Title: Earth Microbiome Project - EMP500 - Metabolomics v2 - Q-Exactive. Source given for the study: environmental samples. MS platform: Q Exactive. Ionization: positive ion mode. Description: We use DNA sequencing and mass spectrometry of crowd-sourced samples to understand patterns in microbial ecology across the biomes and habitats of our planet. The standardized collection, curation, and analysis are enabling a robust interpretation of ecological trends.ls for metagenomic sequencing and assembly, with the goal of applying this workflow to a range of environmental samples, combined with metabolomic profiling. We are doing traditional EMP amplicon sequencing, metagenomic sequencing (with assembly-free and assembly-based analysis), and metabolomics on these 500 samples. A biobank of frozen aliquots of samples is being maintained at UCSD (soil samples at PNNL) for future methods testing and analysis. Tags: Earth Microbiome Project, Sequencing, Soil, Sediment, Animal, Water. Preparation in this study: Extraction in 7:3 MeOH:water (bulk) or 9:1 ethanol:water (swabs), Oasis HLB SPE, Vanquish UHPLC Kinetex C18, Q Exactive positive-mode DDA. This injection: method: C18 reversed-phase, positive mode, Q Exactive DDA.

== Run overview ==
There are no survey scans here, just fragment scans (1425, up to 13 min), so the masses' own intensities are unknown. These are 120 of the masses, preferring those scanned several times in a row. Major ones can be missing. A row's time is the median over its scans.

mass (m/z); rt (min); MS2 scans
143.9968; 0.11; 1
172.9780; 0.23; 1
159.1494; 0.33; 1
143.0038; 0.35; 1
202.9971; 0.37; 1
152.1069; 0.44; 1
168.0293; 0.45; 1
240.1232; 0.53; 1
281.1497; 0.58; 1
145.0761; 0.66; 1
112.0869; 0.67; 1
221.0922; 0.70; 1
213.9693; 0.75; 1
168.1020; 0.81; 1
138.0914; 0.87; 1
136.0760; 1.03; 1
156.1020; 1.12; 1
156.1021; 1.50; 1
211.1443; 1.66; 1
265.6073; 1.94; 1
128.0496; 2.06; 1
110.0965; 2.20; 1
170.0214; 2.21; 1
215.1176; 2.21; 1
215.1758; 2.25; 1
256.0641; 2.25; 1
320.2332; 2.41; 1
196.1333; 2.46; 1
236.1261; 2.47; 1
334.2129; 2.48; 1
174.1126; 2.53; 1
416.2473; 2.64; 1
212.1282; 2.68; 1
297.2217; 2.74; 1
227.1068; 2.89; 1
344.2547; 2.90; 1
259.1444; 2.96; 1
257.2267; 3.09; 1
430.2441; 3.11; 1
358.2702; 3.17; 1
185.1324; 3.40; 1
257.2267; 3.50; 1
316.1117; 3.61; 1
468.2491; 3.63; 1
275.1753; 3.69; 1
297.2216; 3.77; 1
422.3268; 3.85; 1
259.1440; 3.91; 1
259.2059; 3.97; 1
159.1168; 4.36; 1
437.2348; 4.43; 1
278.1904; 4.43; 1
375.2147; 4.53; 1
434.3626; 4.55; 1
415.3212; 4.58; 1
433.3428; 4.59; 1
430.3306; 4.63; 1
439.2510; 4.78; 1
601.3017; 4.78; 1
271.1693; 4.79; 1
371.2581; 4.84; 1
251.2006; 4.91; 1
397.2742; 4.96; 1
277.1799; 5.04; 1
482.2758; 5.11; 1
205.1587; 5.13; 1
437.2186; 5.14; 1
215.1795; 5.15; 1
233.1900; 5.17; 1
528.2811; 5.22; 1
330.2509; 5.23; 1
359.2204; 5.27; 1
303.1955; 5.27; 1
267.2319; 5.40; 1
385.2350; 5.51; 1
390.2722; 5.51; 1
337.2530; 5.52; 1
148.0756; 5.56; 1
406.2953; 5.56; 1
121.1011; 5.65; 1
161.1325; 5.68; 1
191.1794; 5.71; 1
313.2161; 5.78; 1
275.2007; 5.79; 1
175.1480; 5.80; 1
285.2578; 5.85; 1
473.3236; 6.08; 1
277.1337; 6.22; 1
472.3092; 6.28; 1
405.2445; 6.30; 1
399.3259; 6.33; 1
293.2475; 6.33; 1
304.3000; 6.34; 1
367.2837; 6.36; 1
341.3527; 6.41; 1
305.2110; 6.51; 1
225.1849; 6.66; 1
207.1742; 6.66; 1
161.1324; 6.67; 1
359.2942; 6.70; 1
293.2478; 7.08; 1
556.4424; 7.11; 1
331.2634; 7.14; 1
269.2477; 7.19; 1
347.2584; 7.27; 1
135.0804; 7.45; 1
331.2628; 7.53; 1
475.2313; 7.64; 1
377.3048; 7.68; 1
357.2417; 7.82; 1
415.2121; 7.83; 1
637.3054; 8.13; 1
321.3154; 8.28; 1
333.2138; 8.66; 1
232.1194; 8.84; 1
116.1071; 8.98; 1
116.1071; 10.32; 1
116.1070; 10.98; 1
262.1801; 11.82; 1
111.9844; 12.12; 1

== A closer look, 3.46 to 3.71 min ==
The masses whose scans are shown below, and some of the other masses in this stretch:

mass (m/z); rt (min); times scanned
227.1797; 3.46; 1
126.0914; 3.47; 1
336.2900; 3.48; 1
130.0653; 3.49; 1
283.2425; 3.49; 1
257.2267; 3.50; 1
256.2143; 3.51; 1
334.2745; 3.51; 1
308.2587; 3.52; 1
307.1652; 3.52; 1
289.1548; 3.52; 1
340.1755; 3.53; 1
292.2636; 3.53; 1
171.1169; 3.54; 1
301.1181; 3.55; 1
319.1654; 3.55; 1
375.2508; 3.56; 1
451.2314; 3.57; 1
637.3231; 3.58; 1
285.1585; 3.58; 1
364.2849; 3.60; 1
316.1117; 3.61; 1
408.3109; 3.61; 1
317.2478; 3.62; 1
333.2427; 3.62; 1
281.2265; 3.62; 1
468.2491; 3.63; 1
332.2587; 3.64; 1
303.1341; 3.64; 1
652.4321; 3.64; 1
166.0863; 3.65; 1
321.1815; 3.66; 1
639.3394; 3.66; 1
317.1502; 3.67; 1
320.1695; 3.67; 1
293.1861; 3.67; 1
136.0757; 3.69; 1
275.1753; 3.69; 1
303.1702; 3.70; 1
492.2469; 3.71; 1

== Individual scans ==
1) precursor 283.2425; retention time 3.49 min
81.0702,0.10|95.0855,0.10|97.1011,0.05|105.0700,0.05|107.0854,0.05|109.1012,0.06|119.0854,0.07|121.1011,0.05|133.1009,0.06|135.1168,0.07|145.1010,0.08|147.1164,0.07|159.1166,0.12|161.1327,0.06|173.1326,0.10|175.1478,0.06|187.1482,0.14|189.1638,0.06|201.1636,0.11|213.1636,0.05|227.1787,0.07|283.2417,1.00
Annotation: Ion formula C21H31+; adduct and structure open. Confidence 0.95.
Peaks:
  m/z 283.2417 precursor
  m/z 227.1787 C17H23+ (loss of C4H8)
  m/z 213.1636 C16H21+ (loss of C5H10)
  m/z 201.1636 C15H21+ (loss of C6H10)
  m/z 189.1638 C14H21+ (loss of C7H10)
  m/z 187.1482 C14H19+ (loss of C7H12)
  m/z 175.1478 C13H19+
  m/z 173.1326 C13H17+
  m/z 161.1327 C12H17+
  m/z 159.1166 C12H15+
  m/z 119.0854 C9H11+
  m/z 109.1012 C8H13+
  m/z 107.0854 C8H11+
  m/z 105.0700 C8H9+
  m/z 97.1011 C7H13+
  m/z 95.0855 C7H11+
  m/z 81.0702 C6H9+
Chance of each structure for C21H34O2 [M+H-2H2O]+:
  C=CC1CCC2C3C(O)CC4CC(O)CCC4(C)C3CCC12C, p=16%
  C=CC1CCC2C3CCC4CC(O)CCC4(C)C3CC(O)C12C, p=9%
  something else, p=75%

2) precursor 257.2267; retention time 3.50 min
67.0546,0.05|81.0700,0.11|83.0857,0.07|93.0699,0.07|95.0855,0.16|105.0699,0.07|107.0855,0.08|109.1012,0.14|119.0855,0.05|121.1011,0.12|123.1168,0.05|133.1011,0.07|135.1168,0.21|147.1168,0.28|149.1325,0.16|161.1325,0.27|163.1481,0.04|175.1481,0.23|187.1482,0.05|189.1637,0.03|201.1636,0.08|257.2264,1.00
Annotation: Ion formula C19H29+; adduct and structure open. Confidence 1.00. Likely class: Steroids and steroid derivatives.
Peaks:
  m/z 257.2264 precursor
  m/z 201.1636 C15H21+ (loss of C4H8)
  m/z 189.1637 C14H21+ (loss of C5H8)
  m/z 187.1482 C14H19+ (loss of C5H10)
  m/z 175.1481 C13H19+ (loss of C6H10)
  m/z 163.1481 C12H19+ (loss of C7H10)
  m/z 161.1325 C12H17+ (loss of C7H12)
  m/z 149.1325 C11H17+
  m/z 123.1168 C9H15+
  m/z 119.0855 C9H11+
  m/z 109.1012 C8H13+
  m/z 107.0855 C8H11+
  m/z 105.0699 C8H9+
  m/z 95.0855 C7H11+
  m/z 93.0699 C7H9+
  m/z 83.0857 C6H11+
  m/z 81.0700 C6H9+
  m/z 67.0546 C5H7+

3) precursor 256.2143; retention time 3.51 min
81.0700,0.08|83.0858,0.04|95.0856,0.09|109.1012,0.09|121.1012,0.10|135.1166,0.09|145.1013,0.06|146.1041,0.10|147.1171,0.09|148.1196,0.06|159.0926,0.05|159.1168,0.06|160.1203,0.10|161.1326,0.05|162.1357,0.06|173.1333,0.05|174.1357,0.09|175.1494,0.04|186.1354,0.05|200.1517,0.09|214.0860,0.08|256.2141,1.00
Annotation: Ion formula probably C19H27+. The selected precursor is its M+1 isotope peak. Confidence 0.68.

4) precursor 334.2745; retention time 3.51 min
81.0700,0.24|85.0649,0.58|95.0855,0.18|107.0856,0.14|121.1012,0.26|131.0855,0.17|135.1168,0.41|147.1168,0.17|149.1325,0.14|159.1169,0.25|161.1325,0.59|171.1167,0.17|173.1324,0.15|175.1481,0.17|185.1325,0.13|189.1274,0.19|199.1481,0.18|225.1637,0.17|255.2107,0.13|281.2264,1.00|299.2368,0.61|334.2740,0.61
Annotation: Ion formula C21H36NO2+; adduct and structure open. Confidence 1.00. Likely class: Steroids and steroid derivatives.
Peaks:
  m/z 334.2740 precursor
  m/z 299.2368 C21H31O+ (loss of H2O + NH3)
  m/z 281.2264 C21H29+ (loss of 2 H2O + NH3)
  m/z 255.2107 C19H27+
  m/z 189.1274 C13H17O+
  m/z 175.1481 C13H19+
  m/z 173.1324 C13H17+
  m/z 171.1167 C13H15+
  m/z 161.1325 C12H17+
  m/z 159.1169 C12H15+
  m/z 149.1325 C11H17+
  m/z 131.0855 C10H11+
  m/z 107.0856 C8H11+
  m/z 95.0855 C7H11+
  m/z 85.0649 C5H9O+
  m/z 81.0700 C6H9+

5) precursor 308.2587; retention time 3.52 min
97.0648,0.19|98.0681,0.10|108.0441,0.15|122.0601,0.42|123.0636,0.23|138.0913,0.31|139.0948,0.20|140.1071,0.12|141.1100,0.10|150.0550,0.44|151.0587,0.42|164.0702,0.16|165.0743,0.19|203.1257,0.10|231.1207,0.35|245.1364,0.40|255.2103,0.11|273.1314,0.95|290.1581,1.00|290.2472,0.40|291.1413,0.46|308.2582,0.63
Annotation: Ion formula probably C19H34NO2+. Some main peaks are unassigned, so the spectrum may be mixed.

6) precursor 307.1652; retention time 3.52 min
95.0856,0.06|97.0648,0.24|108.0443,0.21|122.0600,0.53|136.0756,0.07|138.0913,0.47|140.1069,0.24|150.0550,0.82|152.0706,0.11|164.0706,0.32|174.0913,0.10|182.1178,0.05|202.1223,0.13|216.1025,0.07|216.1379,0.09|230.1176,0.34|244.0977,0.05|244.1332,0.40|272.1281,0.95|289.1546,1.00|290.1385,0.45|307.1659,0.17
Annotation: Ion formula C16H23N2O4+; adduct and structure open. Confidence 0.98.
Peaks:
  m/z 307.1659 precursor
  m/z 290.1385 C16H20NO4+ (loss of NH3)
  m/z 289.1546 C16H21N2O3+ (loss of H2O)
  m/z 272.1281 C16H18NO3+ (loss of H2O + NH3)
  m/z 244.1332 C15H18NO2+ (loss of CH5NO2)
  m/z 244.0977 C14H14NO3+
  m/z 230.1176 C14H16NO2+ (loss of C2H7NO2)
  m/z 216.1379 C14H18NO+ (loss of C2H5NO3)
  m/z 216.1025 C13H14NO2+ (loss of C3H9NO2)
  m/z 202.1223 C13H16NO+
  m/z 182.1178 C10H16NO2+
  m/z 174.0913 C11H12NO+
  m/z 164.0706 C9H10NO2+
  m/z 152.0706 C8H10NO2+
  m/z 150.0550 C8H8NO2+
  m/z 140.1069 C8H14NO+
  m/z 138.0913 C8H12NO+
  m/z 136.0756 C8H10NO+
  m/z 122.0600 C7H8NO+
  m/z 108.0443 C6H6NO+
  m/z 97.0648 C6H9O+
  m/z 95.0856 C7H11+

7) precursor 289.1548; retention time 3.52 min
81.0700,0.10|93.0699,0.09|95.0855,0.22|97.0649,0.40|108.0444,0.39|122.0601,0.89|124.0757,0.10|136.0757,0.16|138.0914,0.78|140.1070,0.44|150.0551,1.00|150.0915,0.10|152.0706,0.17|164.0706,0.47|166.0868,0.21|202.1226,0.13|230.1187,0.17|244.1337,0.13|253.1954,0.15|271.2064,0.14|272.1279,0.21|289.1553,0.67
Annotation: Ion formula C16H21N2O3+; adduct and structure open. Confidence 0.99.
Peaks:
  m/z 289.1553 precursor
  m/z 272.1279 C16H18NO3+ (loss of NH3)
  m/z 244.1337 C15H18NO2+ (loss of CH3NO)
  m/z 202.1226 C13H16NO+ (loss of C3H5NO2)
  m/z 166.0868 C9H12NO2+
  m/z 164.0706 C9H10NO2+
  m/z 152.0706 C8H10NO2+
  m/z 150.0915 C9H12NO+
  m/z 150.0551 C8H8NO2+
  m/z 140.1070 C8H14NO+
  m/z 138.0914 C8H12NO+
  m/z 136.0757 C8H10NO+
  m/z 124.0757 C7H10NO+
  m/z 122.0601 C7H8NO+
  m/z 108.0444 C6H6NO+
  m/z 97.0649 C6H9O+
  m/z 95.0855 C7H11+
  m/z 93.0699 C7H9+
  m/z 81.0700 C6H9+

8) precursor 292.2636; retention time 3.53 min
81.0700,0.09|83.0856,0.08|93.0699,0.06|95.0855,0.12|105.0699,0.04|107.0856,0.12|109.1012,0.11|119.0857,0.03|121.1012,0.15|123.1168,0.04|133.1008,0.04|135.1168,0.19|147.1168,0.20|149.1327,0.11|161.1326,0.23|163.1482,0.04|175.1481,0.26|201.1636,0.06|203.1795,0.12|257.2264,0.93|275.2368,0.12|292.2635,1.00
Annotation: Ion formula C19H34NO+; adduct and structure open. Confidence 1.00.
Peaks:
  m/z 292.2635 precursor
  m/z 275.2368 C19H31O+ (loss of NH3)
  m/z 257.2264 C19H29+ (loss of H2O + NH3)
  m/z 203.1795 C15H23+ (loss of C4H11NO)
  m/z 175.1481 C13H19+
  m/z 163.1482 C12H19+
  m/z 161.1326 C12H17+
  m/z 149.1327 C11H17+
  m/z 123.1168 C9H15+
  m/z 109.1012 C8H13+
  m/z 107.0856 C8H11+
  m/z 105.0699 C8H9+
  m/z 95.0855 C7H11+
  m/z 93.0699 C7H9+
  m/z 83.0856 C6H11+
  m/z 81.0700 C6H9+

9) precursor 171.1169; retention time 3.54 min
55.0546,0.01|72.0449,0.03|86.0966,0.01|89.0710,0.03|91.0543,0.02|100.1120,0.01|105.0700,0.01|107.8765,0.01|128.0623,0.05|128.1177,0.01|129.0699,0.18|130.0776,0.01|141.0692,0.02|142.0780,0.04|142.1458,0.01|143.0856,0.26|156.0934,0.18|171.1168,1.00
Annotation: Ion formula C13H15+; adduct and structure open. Confidence 0.99.
Peaks:
  m/z 171.1168 precursor
  m/z 156.0934 C12H12+•
  m/z 143.0856 C11H11+ (loss of C2H4)
  m/z 142.0780 C11H10+•
  m/z 141.0692 C11H9+ (loss of C2H6)
  m/z 129.0699 C10H9+ (loss of C3H6)
  m/z 128.0623 C10H8+•
  m/z 105.0700 C8H9+ (loss of C5H6)
  m/z 91.0543 C7H7+ (loss of C6H8)
  m/z 55.0546 C4H7+

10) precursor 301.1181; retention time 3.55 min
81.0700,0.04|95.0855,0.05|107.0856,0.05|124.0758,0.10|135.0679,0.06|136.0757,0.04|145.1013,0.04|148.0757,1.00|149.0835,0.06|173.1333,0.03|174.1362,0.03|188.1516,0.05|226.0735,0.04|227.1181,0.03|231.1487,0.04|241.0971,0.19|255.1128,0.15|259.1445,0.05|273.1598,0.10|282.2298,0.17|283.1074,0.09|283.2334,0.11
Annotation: C16H17N2O4+; most likely C16H16N2O4 as [M+H]+. No structure assigned. Confidence 0.79.
Peaks:
  m/z 283.1074 C16H15N2O3+ (loss of H2O)
  m/z 255.1128 C15H15N2O2+ (loss of CH2O2)
  m/z 241.0971 C14H13N2O2+ (loss of C2H4O2)
  m/z 148.0757 C9H10NO+
  m/z 136.0757 C8H10NO+
  m/z 124.0758 C7H10NO+
  m/z 107.0856 C8H11+
  m/z 95.0855 C7H11+
  m/z 81.0700 C6H9+

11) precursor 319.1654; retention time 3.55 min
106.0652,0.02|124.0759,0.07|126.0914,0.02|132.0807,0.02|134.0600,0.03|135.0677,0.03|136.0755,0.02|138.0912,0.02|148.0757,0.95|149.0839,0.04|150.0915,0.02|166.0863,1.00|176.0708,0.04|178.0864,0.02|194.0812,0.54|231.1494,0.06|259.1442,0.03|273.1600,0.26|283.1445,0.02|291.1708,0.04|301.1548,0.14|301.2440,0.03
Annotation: C17H23N2O4+; most likely C17H22N2O4 as [M+H]+. No structure assigned. Confidence 0.94.
Peaks:
  m/z 301.1548 C17H21N2O3+ (loss of H2O)
  m/z 291.1708 C16H23N2O3+ (loss of CO)
  m/z 273.1600 C16H21N2O2+ (loss of CH2O2)
  m/z 231.1494 C14H19N2O+ (loss of C3H4O3)
  m/z 194.0812 C10H12NO3+
  m/z 166.0863 C9H12NO2+
  m/z 148.0757 C9H10NO+
  m/z 124.0759 C7H10NO+

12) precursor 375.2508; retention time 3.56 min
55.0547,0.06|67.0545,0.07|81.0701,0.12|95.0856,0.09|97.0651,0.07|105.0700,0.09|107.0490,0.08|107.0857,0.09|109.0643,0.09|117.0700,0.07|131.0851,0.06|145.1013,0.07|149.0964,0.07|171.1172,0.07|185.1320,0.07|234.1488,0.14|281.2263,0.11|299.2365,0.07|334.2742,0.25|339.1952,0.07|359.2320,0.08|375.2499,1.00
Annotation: Fragments with one fitting formula: 171.1172 C13H15+, 149.0964 C10H13O+, 131.0851 C10H11+, 117.0700 C9H9+, 109.0643 C7H9O+, 107.0857 C8H11+, 107.0490 C7H7O+, 105.0700 C8H9+, 97.0651 C6H9O+, 95.0856 C7H11+, 81.0701 C6H9+, 67.0545 C5H7+, 55.0547 C4H7+.

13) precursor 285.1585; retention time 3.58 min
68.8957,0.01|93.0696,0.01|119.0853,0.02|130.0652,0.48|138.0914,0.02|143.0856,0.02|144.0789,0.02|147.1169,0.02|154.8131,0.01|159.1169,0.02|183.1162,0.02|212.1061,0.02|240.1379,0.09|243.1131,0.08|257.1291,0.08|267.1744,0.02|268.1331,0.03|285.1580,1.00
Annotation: Precursor loses CH3NO to 240.1379. Fragments with one fitting formula: 130.0652 C9H8N+.

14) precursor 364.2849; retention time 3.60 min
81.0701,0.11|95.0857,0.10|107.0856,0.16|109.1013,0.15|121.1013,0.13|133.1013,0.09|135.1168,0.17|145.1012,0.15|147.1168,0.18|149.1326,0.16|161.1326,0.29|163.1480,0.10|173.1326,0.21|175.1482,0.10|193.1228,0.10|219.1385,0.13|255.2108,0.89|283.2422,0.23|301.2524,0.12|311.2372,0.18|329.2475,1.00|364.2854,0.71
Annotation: Ion formula C22H38NO3+; adduct and structure open. Confidence 1.00. Likely class: Steroids and steroid derivatives.
Peaks:
  m/z 364.2854 precursor
  m/z 329.2475 C22H33O2+ (loss of H2O + NH3)
  m/z 311.2372 C22H31O+ (loss of 2 H2O + NH3)
  m/z 301.2524 C21H33O+ (loss of CH5NO2)
  m/z 283.2422 C21H31+
  m/z 255.2108 C19H27+
  m/z 219.1385 C14H19O2+
  m/z 193.1228 C12H17O2+
  m/z 175.1482 C13H19+
  m/z 173.1326 C13H17+
  m/z 163.1480 C12H19+
  m/z 161.1326 C12H17+
  m/z 149.1326 C11H17+
  m/z 109.1013 C8H13+
  m/z 107.0856 C8H11+
  m/z 95.0857 C7H11+
  m/z 81.0701 C6H9+

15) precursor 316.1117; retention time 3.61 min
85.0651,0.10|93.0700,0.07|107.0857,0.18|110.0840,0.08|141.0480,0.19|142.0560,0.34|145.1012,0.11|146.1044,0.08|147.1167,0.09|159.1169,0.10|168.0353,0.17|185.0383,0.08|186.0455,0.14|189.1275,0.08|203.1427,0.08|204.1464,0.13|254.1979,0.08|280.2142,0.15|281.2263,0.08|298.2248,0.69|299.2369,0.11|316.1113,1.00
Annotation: Fragments with one fitting formula: 159.1169 C12H15+, 107.0857 C8H11+, 93.0700 C7H9+, 85.0651 C5H9O+.

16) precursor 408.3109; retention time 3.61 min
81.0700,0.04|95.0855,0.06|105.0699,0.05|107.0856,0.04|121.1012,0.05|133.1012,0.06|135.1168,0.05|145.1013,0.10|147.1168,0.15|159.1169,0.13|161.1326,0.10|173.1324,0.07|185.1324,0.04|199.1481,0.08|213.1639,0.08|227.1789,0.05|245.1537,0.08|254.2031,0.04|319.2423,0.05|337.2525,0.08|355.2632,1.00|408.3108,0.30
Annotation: Ion formula C24H42NO4+; adduct and structure open. Confidence 1.00. Likely class: Steroids and steroid derivatives.
Peaks:
  m/z 408.3108 precursor
  m/z 355.2632 C24H35O2+ (loss of 2 H2O + NH3)
  m/z 337.2525 C24H33O+
  m/z 319.2423 C24H31+
  m/z 213.1639 C16H21+
  m/z 199.1481 C15H19+
  m/z 185.1324 C14H17+
  m/z 173.1324 C13H17+
  m/z 161.1326 C12H17+
  m/z 159.1169 C12H15+
  m/z 107.0856 C8H11+
  m/z 105.0699 C8H9+
  m/z 95.0855 C7H11+
  m/z 81.0700 C6H9+

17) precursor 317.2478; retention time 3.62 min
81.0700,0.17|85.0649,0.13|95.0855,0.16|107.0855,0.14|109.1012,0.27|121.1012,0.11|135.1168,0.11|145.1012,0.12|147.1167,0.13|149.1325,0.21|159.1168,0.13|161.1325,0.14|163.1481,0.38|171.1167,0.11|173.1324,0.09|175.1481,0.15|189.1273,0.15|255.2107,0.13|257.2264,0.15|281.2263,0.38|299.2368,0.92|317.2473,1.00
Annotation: Ion formula C21H33O2+; adduct and structure open. Confidence 1.00.
Peaks:
  m/z 317.2473 precursor
  m/z 299.2368 C21H31O+ (loss of H2O)
  m/z 281.2263 C21H29+ (loss of 2 H2O)
  m/z 257.2264 C19H29+ (loss of C2H4O2)
  m/z 255.2107 C19H27+ (loss of C2H6O2)
  m/z 189.1273 C13H17O+
  m/z 175.1481 C13H19+
  m/z 173.1324 C13H17+
  m/z 171.1167 C13H15+
  m/z 163.1481 C12H19+
  m/z 161.1325 C12H17+
  m/z 159.1168 C12H15+
  m/z 149.1325 C11H17+
  m/z 109.1012 C8H13+
  m/z 107.0855 C8H11+
  m/z 95.0855 C7H11+
  m/z 85.0649 C5H9O+
  m/z 81.0700 C6H9+

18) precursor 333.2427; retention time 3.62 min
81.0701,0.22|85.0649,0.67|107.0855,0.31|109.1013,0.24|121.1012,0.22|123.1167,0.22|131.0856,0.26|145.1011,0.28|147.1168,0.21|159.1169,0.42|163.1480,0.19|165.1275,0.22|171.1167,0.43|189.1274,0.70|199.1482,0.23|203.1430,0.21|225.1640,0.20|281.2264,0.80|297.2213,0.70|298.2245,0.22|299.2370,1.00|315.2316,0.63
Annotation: Level 3: related to the [M+H-2H2O]+ ion of 5beta-Bufol, CC(CCCC(C)(O)CO)C1CCC2C3C(O)CC4CC(O)CCC4(C)C3CC(O)C12C, with -C6H12 (-84.0939 Da). Ion formula C21H33O3+. The link is tentative.
Peaks:
  m/z 315.2316 C21H31O2+ (loss of H2O)
  m/z 297.2213 C21H29O+ (loss of 2 H2O)
  m/z 203.1430 C14H19O+
  m/z 199.1482 C15H19+
  m/z 189.1274 C13H17O+
  m/z 171.1167 C13H15+
  m/z 159.1169 C12H15+
  m/z 131.0856 C10H11+
  m/z 109.1013 C8H13+
  m/z 107.0855 C8H11+

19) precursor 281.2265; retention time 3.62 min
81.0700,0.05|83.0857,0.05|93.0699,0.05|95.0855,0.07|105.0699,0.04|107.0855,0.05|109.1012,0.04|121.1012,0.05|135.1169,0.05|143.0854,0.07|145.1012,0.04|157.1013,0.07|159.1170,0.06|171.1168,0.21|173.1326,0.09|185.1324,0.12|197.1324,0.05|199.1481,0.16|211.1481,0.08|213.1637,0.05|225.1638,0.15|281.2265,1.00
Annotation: Ion formula C21H29+; adduct and structure open. Confidence 1.00.
Peaks:
  m/z 281.2265 precursor
  m/z 225.1638 C17H21+ (loss of C4H8)
  m/z 213.1637 C16H21+ (loss of C5H8)
  m/z 211.1481 C16H19+ (loss of C5H10)
  m/z 199.1481 C15H19+ (loss of C6H10)
  m/z 197.1324 C15H17+ (loss of C6H12)
  m/z 185.1324 C14H17+ (loss of C7H12)
  m/z 173.1326 C13H17+
  m/z 171.1168 C13H15+
  m/z 159.1170 C12H15+
  m/z 157.1013 C12H13+
  m/z 143.0854 C11H11+
  m/z 109.1012 C8H13+
  m/z 107.0855 C8H11+
  m/z 105.0699 C8H9+
  m/z 95.0855 C7H11+
  m/z 93.0699 C7H9+
  m/z 83.0857 C6H11+
  m/z 81.0700 C6H9+

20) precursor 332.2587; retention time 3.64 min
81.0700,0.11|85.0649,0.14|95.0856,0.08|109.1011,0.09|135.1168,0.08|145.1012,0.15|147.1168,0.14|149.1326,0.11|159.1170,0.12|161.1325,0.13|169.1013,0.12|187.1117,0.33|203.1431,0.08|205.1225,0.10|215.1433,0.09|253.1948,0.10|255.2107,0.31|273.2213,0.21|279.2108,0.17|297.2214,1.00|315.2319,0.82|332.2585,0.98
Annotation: Ion formula C21H34NO2+; adduct and structure open. Confidence 0.99. Likely class: Steroids and steroid derivatives.
Peaks:
  m/z 332.2585 precursor
  m/z 315.2319 C21H31O2+ (loss of NH3)
  m/z 297.2214 C21H29O+ (loss of H2O + NH3)
  m/z 279.2108 C21H27+ (loss of 2 H2O + NH3)
  m/z 273.2213 C19H29O+ (loss of C2H5NO)
  m/z 255.2107 C19H27+ (loss of C2H7NO2)
  m/z 253.1948 C19H25+
  m/z 215.1433 C15H19O+
  m/z 205.1225 C13H17O2+
  m/z 203.1431 C14H19O+
  m/z 187.1117 C13H15O+
  m/z 169.1013 C13H13+
  m/z 161.1325 C12H17+
  m/z 159.1170 C12H15+
  m/z 149.1326 C11H17+
  m/z 109.1011 C8H13+
  m/z 95.0856 C7H11+
  m/z 85.0649 C5H9O+
  m/z 81.0700 C6H9+

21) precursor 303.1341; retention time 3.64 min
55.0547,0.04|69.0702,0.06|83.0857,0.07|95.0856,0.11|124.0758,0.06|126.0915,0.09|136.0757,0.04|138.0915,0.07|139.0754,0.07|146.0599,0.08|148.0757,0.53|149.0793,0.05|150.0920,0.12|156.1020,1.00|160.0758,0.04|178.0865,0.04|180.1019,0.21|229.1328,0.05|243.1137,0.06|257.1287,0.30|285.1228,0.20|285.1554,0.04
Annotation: C16H19N2O4+; most likely C16H18N2O4 as [M+H]+. No structure assigned. Confidence 0.83.
Peaks:
  m/z 285.1228 C16H17N2O3+ (loss of H2O)
  m/z 257.1287 C15H17N2O2+ (loss of CH2O2)
  m/z 243.1137 C14H15N2O2+ (loss of C2H4O2)
  m/z 229.1328 C14H17N2O+ (loss of C2H2O3)
  m/z 180.1019 C10H14NO2+
  m/z 178.0865 C10H12NO2+
  m/z 160.0758 C10H10NO+
  m/z 156.1020 C8H14NO2+
  m/z 150.0920 C9H12NO+
  m/z 148.0757 C9H10NO+
  m/z 146.0599 C9H8NO+
  m/z 139.0754 C8H11O2+
  m/z 138.0915 C8H12NO+
  m/z 126.0915 C7H12NO+
  m/z 124.0758 C7H10NO+
  m/z 95.0856 C7H11+
  m/z 83.0857 C6H11+
  m/z 69.0702 C5H9+
  m/z 55.0547 C4H7+

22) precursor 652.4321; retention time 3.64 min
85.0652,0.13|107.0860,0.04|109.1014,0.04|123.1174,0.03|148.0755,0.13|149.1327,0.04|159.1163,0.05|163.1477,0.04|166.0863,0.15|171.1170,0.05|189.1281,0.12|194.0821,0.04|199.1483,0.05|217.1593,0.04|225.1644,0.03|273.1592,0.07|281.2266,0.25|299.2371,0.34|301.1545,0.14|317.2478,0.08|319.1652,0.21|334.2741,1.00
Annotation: Ion formula probably C38H58N3O6+. Confidence 0.54.
Peaks:
  m/z 334.2741 C21H36NO2+
  m/z 319.1652 C17H23N2O4+
  m/z 317.2478 C21H33O2+
  m/z 301.1545 C17H21N2O3+
  m/z 299.2371 C21H31O+
  m/z 281.2266 C21H29+
  m/z 273.1592 C16H21N2O2+
  m/z 199.1483 C15H19+
  m/z 194.0821 C10H12NO3+
  m/z 189.1281 C13H17O+
  m/z 171.1170 C13H15+
  m/z 166.0863 C9H12NO2+
  m/z 159.1163 C12H15+
  m/z 148.0755 C9H10NO+
  m/z 85.0652 C5H9O+

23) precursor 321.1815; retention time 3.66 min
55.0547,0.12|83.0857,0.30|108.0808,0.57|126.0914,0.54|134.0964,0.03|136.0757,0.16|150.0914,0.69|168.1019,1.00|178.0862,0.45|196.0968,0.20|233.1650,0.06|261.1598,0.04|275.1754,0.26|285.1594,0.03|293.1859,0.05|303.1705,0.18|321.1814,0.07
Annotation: C17H25N2O4+; most likely C17H24N2O4 as [M+H]+. No structure assigned. Confidence 0.92.
Peaks:
  m/z 321.1814 precursor
  m/z 303.1705 C17H23N2O3+ (loss of H2O)
  m/z 293.1859 C16H25N2O3+ (loss of CO)
  m/z 275.1754 C16H23N2O2+ (loss of CH2O2)
  m/z 261.1598 C15H21N2O2+ (loss of C2H4O2)
  m/z 233.1650 C14H21N2O+ (loss of C3H4O3)
  m/z 196.0968 C10H14NO3+
  m/z 178.0862 C10H12NO2+
  m/z 168.1019 C9H14NO2+
  m/z 150.0914 C9H12NO+
  m/z 136.0757 C8H10NO+
  m/z 126.0914 C7H12NO+
  m/z 108.0808 C7H10N+
  m/z 83.0857 C6H11+
  m/z 55.0547 C4H7+

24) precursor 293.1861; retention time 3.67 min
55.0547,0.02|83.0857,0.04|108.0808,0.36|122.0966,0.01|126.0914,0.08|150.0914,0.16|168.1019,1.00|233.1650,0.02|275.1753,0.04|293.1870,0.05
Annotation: Ion formula C16H25N2O3+; adduct and structure open. Confidence 0.98.
Peaks:
  m/z 293.1870 precursor
  m/z 168.1019 C9H14NO2+
  m/z 150.0914 C9H12NO+
  m/z 126.0914 C7H12NO+
  m/z 108.0808 C7H10N+
  m/z 83.0857 C6H11+

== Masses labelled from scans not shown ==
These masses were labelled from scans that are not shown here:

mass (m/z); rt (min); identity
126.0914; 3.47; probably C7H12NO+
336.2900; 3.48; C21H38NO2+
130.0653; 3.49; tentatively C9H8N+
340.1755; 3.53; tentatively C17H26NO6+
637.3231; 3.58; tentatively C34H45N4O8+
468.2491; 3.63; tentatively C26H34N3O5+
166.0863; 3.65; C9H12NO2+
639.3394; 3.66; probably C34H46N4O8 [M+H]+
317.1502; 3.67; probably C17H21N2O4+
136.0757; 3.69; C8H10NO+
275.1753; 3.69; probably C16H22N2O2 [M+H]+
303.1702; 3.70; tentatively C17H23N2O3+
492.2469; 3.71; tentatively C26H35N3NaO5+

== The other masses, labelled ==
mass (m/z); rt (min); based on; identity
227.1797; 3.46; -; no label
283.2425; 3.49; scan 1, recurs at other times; C21H31+ (perhaps background, or a peak's tail)
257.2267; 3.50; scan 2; C19H29+
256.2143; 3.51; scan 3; perhaps an isotope peak of C19H27+
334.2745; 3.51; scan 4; C21H36NO2+
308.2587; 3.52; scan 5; tentatively C19H34NO2+ (the spectrum may be mixed)
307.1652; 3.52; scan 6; C16H23N2O4+
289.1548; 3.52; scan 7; C16H21N2O3+
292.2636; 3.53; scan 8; C19H34NO+
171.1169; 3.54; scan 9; C13H15+
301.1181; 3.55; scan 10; probably C16H16N2O4 [M+H]+
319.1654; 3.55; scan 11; probably C17H22N2O4 [M+H]+
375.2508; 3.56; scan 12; no label
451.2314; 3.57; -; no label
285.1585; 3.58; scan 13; no label
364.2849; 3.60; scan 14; C22H38NO3+
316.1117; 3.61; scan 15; no label
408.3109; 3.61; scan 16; C24H42NO4+
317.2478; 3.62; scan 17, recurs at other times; C21H33O2+ (perhaps background, or a peak's tail)
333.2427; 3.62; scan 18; C21H33O3+
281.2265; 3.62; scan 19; C21H29+
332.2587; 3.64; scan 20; C21H34NO2+
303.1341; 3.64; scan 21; probably C16H18N2O4 [M+H]+
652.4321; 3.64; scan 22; tentatively C38H58N3O6+
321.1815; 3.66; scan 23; probably C17H24N2O4 [M+H]+
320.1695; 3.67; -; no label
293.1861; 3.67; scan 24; C16H25N2O3+